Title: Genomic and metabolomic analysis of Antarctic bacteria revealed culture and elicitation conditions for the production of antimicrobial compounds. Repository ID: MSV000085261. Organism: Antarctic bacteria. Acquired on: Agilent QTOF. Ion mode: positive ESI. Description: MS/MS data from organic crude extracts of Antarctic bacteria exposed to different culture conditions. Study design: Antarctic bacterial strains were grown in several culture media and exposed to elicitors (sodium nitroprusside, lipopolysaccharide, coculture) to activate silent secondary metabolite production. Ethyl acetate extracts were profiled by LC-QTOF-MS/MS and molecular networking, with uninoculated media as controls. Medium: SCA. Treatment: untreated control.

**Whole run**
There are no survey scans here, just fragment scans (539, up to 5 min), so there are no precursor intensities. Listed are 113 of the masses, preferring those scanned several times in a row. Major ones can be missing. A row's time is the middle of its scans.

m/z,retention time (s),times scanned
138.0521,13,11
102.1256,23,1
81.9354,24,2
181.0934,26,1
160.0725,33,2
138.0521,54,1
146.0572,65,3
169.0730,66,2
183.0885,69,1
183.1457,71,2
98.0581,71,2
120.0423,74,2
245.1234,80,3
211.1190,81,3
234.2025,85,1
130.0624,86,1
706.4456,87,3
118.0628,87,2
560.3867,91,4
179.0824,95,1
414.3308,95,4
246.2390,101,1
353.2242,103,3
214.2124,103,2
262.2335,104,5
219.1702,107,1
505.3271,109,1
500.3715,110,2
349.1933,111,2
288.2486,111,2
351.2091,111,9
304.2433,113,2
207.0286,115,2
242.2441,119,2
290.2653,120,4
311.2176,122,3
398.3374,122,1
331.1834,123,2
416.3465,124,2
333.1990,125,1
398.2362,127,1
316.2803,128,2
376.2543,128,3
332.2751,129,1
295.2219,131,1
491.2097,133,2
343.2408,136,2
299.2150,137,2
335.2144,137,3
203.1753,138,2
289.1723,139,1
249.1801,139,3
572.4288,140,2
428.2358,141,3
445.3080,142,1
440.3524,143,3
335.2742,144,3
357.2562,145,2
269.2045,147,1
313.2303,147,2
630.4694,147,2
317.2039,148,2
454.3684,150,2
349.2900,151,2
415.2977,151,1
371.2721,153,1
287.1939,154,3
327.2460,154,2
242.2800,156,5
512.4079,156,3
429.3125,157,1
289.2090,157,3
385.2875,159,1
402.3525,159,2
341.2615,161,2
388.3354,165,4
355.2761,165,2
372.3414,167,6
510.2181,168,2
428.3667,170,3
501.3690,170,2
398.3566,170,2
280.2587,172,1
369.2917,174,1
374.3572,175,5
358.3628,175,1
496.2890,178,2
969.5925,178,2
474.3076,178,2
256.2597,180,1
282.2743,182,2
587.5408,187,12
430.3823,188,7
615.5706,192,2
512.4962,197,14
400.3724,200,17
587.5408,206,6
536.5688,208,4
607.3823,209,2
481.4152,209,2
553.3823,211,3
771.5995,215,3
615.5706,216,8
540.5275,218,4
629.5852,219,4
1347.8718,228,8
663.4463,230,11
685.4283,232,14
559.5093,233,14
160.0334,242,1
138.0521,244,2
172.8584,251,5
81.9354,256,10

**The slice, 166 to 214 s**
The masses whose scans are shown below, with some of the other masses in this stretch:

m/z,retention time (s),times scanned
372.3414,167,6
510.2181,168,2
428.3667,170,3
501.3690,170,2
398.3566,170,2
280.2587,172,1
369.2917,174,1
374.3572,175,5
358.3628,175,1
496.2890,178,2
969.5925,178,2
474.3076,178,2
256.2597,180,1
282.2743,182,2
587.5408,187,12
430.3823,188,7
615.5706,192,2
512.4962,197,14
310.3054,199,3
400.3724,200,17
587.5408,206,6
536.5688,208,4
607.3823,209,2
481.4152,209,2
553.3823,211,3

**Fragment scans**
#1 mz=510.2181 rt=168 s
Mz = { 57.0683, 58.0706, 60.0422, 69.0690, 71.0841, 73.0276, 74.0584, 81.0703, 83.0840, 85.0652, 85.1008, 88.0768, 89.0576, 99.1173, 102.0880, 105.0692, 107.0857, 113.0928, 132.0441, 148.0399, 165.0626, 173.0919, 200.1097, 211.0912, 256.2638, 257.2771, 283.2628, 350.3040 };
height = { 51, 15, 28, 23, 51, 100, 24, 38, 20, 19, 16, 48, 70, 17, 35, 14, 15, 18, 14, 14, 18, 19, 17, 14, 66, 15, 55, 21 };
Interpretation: Small ions: 107.0857 C8H11+, 99.1173 C7H15+, 88.0768 C4H10NO+, 85.1008 C6H13+, 83.0840 C6H11+, 81.0703 C6H9+, 74.0584 C3H8NO+, 73.0276 C3H5O2+, 71.0841 C5H11+, 69.0690 C5H9+, 57.0683 C4H9+.

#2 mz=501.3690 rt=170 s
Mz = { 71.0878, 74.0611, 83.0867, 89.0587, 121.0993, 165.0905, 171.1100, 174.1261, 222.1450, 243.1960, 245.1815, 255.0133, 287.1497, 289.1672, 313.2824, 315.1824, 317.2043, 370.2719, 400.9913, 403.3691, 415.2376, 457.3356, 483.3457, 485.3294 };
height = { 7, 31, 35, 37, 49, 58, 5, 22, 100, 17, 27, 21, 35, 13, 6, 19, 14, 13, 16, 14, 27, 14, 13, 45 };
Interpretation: Small ions: 89.0587 C4H9O2+, 83.0867 C6H11+, 74.0611 C3H8NO+. Commonly read as 89.0587 (polyethylene glycol unit), though other structures fit.

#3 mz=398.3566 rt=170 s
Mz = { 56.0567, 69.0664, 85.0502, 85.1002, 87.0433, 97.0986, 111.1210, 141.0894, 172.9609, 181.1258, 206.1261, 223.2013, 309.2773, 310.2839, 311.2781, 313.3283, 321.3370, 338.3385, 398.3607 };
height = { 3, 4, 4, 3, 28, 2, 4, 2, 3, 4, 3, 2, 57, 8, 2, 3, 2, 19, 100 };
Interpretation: Precursor loses C2H4O2 to 338.3385. Small ions: 87.0433 C4H7O2+, 85.1002 C6H13+.

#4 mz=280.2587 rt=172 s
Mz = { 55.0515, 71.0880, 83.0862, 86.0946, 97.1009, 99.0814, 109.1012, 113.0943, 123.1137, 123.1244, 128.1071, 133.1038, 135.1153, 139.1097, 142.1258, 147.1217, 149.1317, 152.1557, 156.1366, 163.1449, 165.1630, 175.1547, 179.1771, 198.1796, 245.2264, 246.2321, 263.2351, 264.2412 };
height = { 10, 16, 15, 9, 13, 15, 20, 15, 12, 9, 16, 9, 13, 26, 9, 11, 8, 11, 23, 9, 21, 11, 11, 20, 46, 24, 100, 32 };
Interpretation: Small ions: 86.0946 C5H12N+.

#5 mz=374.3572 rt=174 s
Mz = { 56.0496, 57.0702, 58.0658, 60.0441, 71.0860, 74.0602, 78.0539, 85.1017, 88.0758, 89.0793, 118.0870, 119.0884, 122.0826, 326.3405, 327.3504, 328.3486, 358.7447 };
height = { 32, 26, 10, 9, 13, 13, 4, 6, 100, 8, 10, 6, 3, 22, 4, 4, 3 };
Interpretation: Ion formula probably C22H48NO3+. This scan alone may not settle the call. Estimated probability 0.82.
Structure candidates for C22H47NO3 [M+H]+, most likely first: 0.42 N,N-bis(2-hydroxyethyl)octadecan-1-amine oxide, CCCCCCCCCCCCCCCCCC[N+]([O-])(CCO)CCO | 0.58 something else
Annotated peaks: 326.3405 C21H44NO+ loss of CH4O2 | 118.0870 C5H12NO2+ | 88.0758 C4H10NO+ | 85.1017 C6H13+ | 74.0602 C3H8NO+ | 71.0860 C5H11+ | 60.0441 C2H6NO+ | 58.0658 C3H8N+ | 57.0702 C4H9+ | 56.0496 C3H6N+

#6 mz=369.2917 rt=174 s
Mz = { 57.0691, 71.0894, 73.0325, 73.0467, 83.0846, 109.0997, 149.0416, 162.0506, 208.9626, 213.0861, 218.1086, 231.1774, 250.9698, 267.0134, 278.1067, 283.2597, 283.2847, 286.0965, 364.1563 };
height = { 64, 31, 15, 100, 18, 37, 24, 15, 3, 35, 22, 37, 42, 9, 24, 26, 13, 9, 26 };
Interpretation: Reads as siloxane background ion. This scan alone may not settle the call. Estimated probability 0.93.

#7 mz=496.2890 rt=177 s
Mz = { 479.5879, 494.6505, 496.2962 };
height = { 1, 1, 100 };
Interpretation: Ion formula probably C28H44NNaO3P+. Another ion of the same compound would help confirm this.

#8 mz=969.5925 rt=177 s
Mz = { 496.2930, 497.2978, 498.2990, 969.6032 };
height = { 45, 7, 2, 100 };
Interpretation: Ion formula probably C56H88N2NaO6P2+. Another ion of the same compound would help confirm this. Estimated probability 0.73.

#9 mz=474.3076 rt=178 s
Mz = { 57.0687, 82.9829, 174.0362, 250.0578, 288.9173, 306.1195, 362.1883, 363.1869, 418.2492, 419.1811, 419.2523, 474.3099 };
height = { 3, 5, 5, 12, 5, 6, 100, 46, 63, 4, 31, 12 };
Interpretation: Ion formula probably C28H45NO3P+. This scan alone may not settle the call. Estimated probability 0.78.
Structure candidates for C28H44NO3P [M+H]+, most likely first: 0.13 CC(C)(C)c1ccc(OP(N)(=O)Oc2ccc(C(C)(C)C)cc2C(C)(C)C)c(C(C)(C)C)c1 (in silico) | 0.87 something else
Annotated peaks: 474.3099 C28H45NO3P+ precursor | 418.2492 C24H37NO3P+ loss of C4H8 | 362.1883 C20H29NO3P+

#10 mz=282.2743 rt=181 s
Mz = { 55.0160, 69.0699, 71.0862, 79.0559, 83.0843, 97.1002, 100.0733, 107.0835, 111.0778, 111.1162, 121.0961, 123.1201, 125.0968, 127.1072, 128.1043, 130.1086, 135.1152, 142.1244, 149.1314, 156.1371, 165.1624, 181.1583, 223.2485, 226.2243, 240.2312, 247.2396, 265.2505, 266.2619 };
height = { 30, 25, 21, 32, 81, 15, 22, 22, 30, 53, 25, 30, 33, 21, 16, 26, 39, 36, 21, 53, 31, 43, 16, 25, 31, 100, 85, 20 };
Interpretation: Small ions: 71.0862 C5H11+, 69.0699 C5H9+, 55.0160 C3H3O+.

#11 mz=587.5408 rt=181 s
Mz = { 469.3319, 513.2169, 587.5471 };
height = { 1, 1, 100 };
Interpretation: Ion formula probably C36H72N2NaO2+. Another ion of the same compound would help confirm this.

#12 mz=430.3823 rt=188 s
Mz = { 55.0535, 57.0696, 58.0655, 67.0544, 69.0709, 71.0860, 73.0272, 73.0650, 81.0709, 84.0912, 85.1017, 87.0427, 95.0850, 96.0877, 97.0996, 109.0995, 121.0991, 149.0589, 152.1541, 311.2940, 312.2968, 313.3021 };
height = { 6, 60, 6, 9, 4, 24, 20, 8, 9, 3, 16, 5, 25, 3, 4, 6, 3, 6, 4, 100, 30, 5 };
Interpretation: The ion is C25H52NO4+. Estimated probability 0.93.
Structure candidates for C25H52NO4 [M]+, most likely first: 0.36 bis(2-hydroxyethyl)-methyl-(2-octadecanoyloxyethyl)azanium, CCCCCCCCCCCCCCCCCC(=O)OCC[N+](C)(CCO)CCO | 0.64 something else
Annotated peaks: 311.2940 C20H39O2+ | 109.0995 C8H13+ | 95.0850 C7H11+ | 87.0427 C4H7O2+ | 85.1017 C6H13+ | 81.0709 C6H9+ | 73.0650 C4H9O+ | 73.0272 C3H5O2+ | 71.0860 C5H11+ | 69.0709 C5H9+ | 67.0544 C5H7+ | 58.0655 C3H8N+ | 57.0696 C4H9+ | 55.0535 C4H7+

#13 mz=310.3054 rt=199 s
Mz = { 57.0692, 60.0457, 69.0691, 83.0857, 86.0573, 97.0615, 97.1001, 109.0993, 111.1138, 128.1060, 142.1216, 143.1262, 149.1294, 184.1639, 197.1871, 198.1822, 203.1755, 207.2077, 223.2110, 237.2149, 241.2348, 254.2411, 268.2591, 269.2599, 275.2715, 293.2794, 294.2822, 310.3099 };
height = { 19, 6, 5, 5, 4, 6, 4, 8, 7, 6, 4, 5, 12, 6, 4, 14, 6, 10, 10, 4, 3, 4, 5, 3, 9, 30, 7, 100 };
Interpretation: Precursor loses NH3 to 293.2794, C3H6 to 268.2591, C4H8 to 254.2411. Small ions: 97.1001 C7H13+, 83.0857 C6H11+, 69.0691 C5H9+, 60.0457 C2H6NO+, 57.0692 C4H9+.

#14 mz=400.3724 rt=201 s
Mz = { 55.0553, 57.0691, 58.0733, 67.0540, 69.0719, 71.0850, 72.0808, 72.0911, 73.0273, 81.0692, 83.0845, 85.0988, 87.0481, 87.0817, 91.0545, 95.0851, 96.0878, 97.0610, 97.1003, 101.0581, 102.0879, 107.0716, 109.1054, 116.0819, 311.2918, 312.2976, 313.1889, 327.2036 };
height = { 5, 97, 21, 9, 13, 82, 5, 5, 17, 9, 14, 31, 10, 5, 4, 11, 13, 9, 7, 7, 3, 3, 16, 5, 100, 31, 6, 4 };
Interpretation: Small ions: 97.1003 C7H13+, 87.0817 C5H11O+, 83.0845 C6H11+, 73.0273 C3H5O2+, 71.0850 C5H11+, 57.0691 C4H9+.

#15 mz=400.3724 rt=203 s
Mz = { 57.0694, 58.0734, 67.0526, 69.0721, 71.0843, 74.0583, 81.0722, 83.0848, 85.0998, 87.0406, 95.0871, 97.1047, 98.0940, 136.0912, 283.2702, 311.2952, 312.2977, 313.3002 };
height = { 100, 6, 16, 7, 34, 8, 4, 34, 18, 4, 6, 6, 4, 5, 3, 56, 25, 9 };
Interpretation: Small ions: 85.0998 C6H13+, 83.0848 C6H11+, 74.0583 C3H8NO+, 71.0843 C5H11+, 57.0694 C4H9+.

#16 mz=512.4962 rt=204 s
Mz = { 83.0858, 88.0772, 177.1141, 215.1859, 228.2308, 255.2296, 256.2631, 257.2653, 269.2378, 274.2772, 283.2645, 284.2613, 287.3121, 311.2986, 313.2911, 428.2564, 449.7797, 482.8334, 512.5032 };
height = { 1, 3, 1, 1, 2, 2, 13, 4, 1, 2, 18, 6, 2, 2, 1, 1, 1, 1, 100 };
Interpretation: Ion formula probably C32H66NO3+. This scan alone may not settle the call. Estimated probability 0.71.
Annotated peaks: 512.5032 C32H66NO3+ precursor | 283.2645 C18H35O2+ | 256.2631 C16H34NO+ | 255.2296 C16H31O2+ | 228.2308 C14H30NO+ | 83.0858 C6H11+

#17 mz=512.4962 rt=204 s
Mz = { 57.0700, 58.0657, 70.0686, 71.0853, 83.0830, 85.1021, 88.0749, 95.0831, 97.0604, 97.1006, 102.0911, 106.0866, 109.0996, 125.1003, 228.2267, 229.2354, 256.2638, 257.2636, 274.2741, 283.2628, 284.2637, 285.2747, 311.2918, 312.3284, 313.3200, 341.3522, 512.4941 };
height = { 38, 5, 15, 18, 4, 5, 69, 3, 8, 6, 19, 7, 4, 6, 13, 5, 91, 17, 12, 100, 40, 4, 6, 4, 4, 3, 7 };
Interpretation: Small ions: 106.0866 C4H12NO2+, 97.1006 C7H13+, 88.0749 C4H10NO+, 71.0853 C5H11+, 57.0700 C4H9+.

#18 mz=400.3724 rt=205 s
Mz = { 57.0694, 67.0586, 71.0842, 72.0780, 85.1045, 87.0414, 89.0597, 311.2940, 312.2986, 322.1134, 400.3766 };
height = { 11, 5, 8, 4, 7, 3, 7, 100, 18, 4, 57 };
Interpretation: The ion is C24H50NO3+. Estimated probability 0.98.
Structure candidates for C24H50NO3 [M]+, most likely first: 0.42 2-hydroxyethyl-dimethyl-(2-octadecanoyloxyethyl)azanium, CCCCCCCCCCCCCCCCCC(=O)OCC[N+](C)(C)CCO | 0.58 something else
Annotated peaks: 400.3766 C24H50NO3+ precursor | 311.2940 C20H39O2+ loss of C4H11NO | 71.0842 C5H11+ | 57.0694 C4H9+

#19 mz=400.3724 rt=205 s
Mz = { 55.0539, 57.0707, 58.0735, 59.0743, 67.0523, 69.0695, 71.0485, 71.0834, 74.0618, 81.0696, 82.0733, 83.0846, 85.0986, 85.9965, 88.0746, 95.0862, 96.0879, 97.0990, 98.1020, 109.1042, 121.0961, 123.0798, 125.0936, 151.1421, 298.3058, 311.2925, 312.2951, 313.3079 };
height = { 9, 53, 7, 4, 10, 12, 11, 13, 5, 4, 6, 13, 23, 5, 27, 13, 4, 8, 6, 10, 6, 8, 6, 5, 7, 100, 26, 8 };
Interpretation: Small ions: 95.0862 C7H11+, 88.0746 C4H10NO+, 83.0846 C6H11+, 69.0695 C5H9+, 57.0707 C4H9+, 55.0539 C4H7+.

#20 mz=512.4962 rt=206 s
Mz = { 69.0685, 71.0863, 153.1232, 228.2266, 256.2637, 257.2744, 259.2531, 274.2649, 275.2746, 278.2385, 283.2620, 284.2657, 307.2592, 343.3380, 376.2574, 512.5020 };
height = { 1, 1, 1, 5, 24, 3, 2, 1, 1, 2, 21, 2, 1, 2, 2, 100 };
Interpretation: Ion formula probably C32H66NO3+. This scan alone may not settle the call. Estimated probability 0.73.
Annotated peaks: 512.5020 C32H66NO3+ precursor | 283.2620 C18H35O2+ | 275.2746 C20H35+ | 256.2637 C16H34NO+ | 71.0863 C5H11+

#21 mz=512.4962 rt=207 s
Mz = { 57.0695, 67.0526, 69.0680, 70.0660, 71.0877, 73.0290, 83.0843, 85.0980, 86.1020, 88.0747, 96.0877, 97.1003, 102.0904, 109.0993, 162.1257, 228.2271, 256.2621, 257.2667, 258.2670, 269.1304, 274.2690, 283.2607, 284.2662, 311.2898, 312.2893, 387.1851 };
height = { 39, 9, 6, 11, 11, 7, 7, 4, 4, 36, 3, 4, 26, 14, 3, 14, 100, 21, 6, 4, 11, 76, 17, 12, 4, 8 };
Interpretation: Small ions: 88.0747 C4H10NO+, 83.0843 C6H11+, 73.0290 C3H5O2+, 70.0660 C4H8N+, 57.0695 C4H9+.

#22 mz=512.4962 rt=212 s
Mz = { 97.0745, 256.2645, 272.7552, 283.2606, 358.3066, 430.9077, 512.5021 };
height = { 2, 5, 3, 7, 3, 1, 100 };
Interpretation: Ion formula probably C32H66NO3+. This scan alone may not settle the call. Estimated probability 0.70.
Annotated peaks: 512.5021 C32H66NO3+ precursor | 283.2606 C18H35O2+ | 256.2645 C16H34NO+

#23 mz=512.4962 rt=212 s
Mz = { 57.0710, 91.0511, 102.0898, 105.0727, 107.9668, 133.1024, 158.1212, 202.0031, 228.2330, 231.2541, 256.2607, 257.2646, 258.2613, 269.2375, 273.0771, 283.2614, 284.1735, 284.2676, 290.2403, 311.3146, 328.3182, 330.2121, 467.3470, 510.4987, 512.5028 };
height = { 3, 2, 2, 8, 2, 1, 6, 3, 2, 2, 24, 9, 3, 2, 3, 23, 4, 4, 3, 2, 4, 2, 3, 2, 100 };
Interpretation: Ion formula probably C32H66NO3+. This scan alone may not settle the call. Estimated probability 0.66.
Annotated peaks: 328.3182 C20H42NO2+ | 283.2614 C18H35O2+ | 256.2607 C16H34NO+ | 228.2330 C14H30NO+ | 133.1024 C10H13+ | 102.0898 C5H12NO+ | 57.0710 C4H9+

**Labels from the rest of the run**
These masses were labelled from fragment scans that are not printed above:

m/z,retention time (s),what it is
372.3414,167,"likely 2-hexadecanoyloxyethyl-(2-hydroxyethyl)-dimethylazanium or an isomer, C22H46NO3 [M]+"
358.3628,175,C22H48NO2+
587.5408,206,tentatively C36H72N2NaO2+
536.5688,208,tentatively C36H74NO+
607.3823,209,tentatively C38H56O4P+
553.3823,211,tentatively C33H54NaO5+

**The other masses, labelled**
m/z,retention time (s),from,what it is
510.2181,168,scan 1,unknown
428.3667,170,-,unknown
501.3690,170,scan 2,unknown
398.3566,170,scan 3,unknown
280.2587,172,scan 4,unknown
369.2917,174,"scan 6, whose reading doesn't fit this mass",unknown
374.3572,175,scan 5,tentatively C22H48NO3+
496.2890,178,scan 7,tentatively C28H44NNaO3P+
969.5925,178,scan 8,tentatively C56H88N2NaO6P2+
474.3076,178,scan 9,tentatively C28H45NO3P+
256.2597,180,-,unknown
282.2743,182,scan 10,unknown
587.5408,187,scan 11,tentatively C36H72N2NaO2+
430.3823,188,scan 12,C25H52NO4+
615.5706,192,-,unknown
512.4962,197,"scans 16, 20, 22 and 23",tentatively C32H66NO3+
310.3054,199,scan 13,unknown
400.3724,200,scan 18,C24H50NO3+
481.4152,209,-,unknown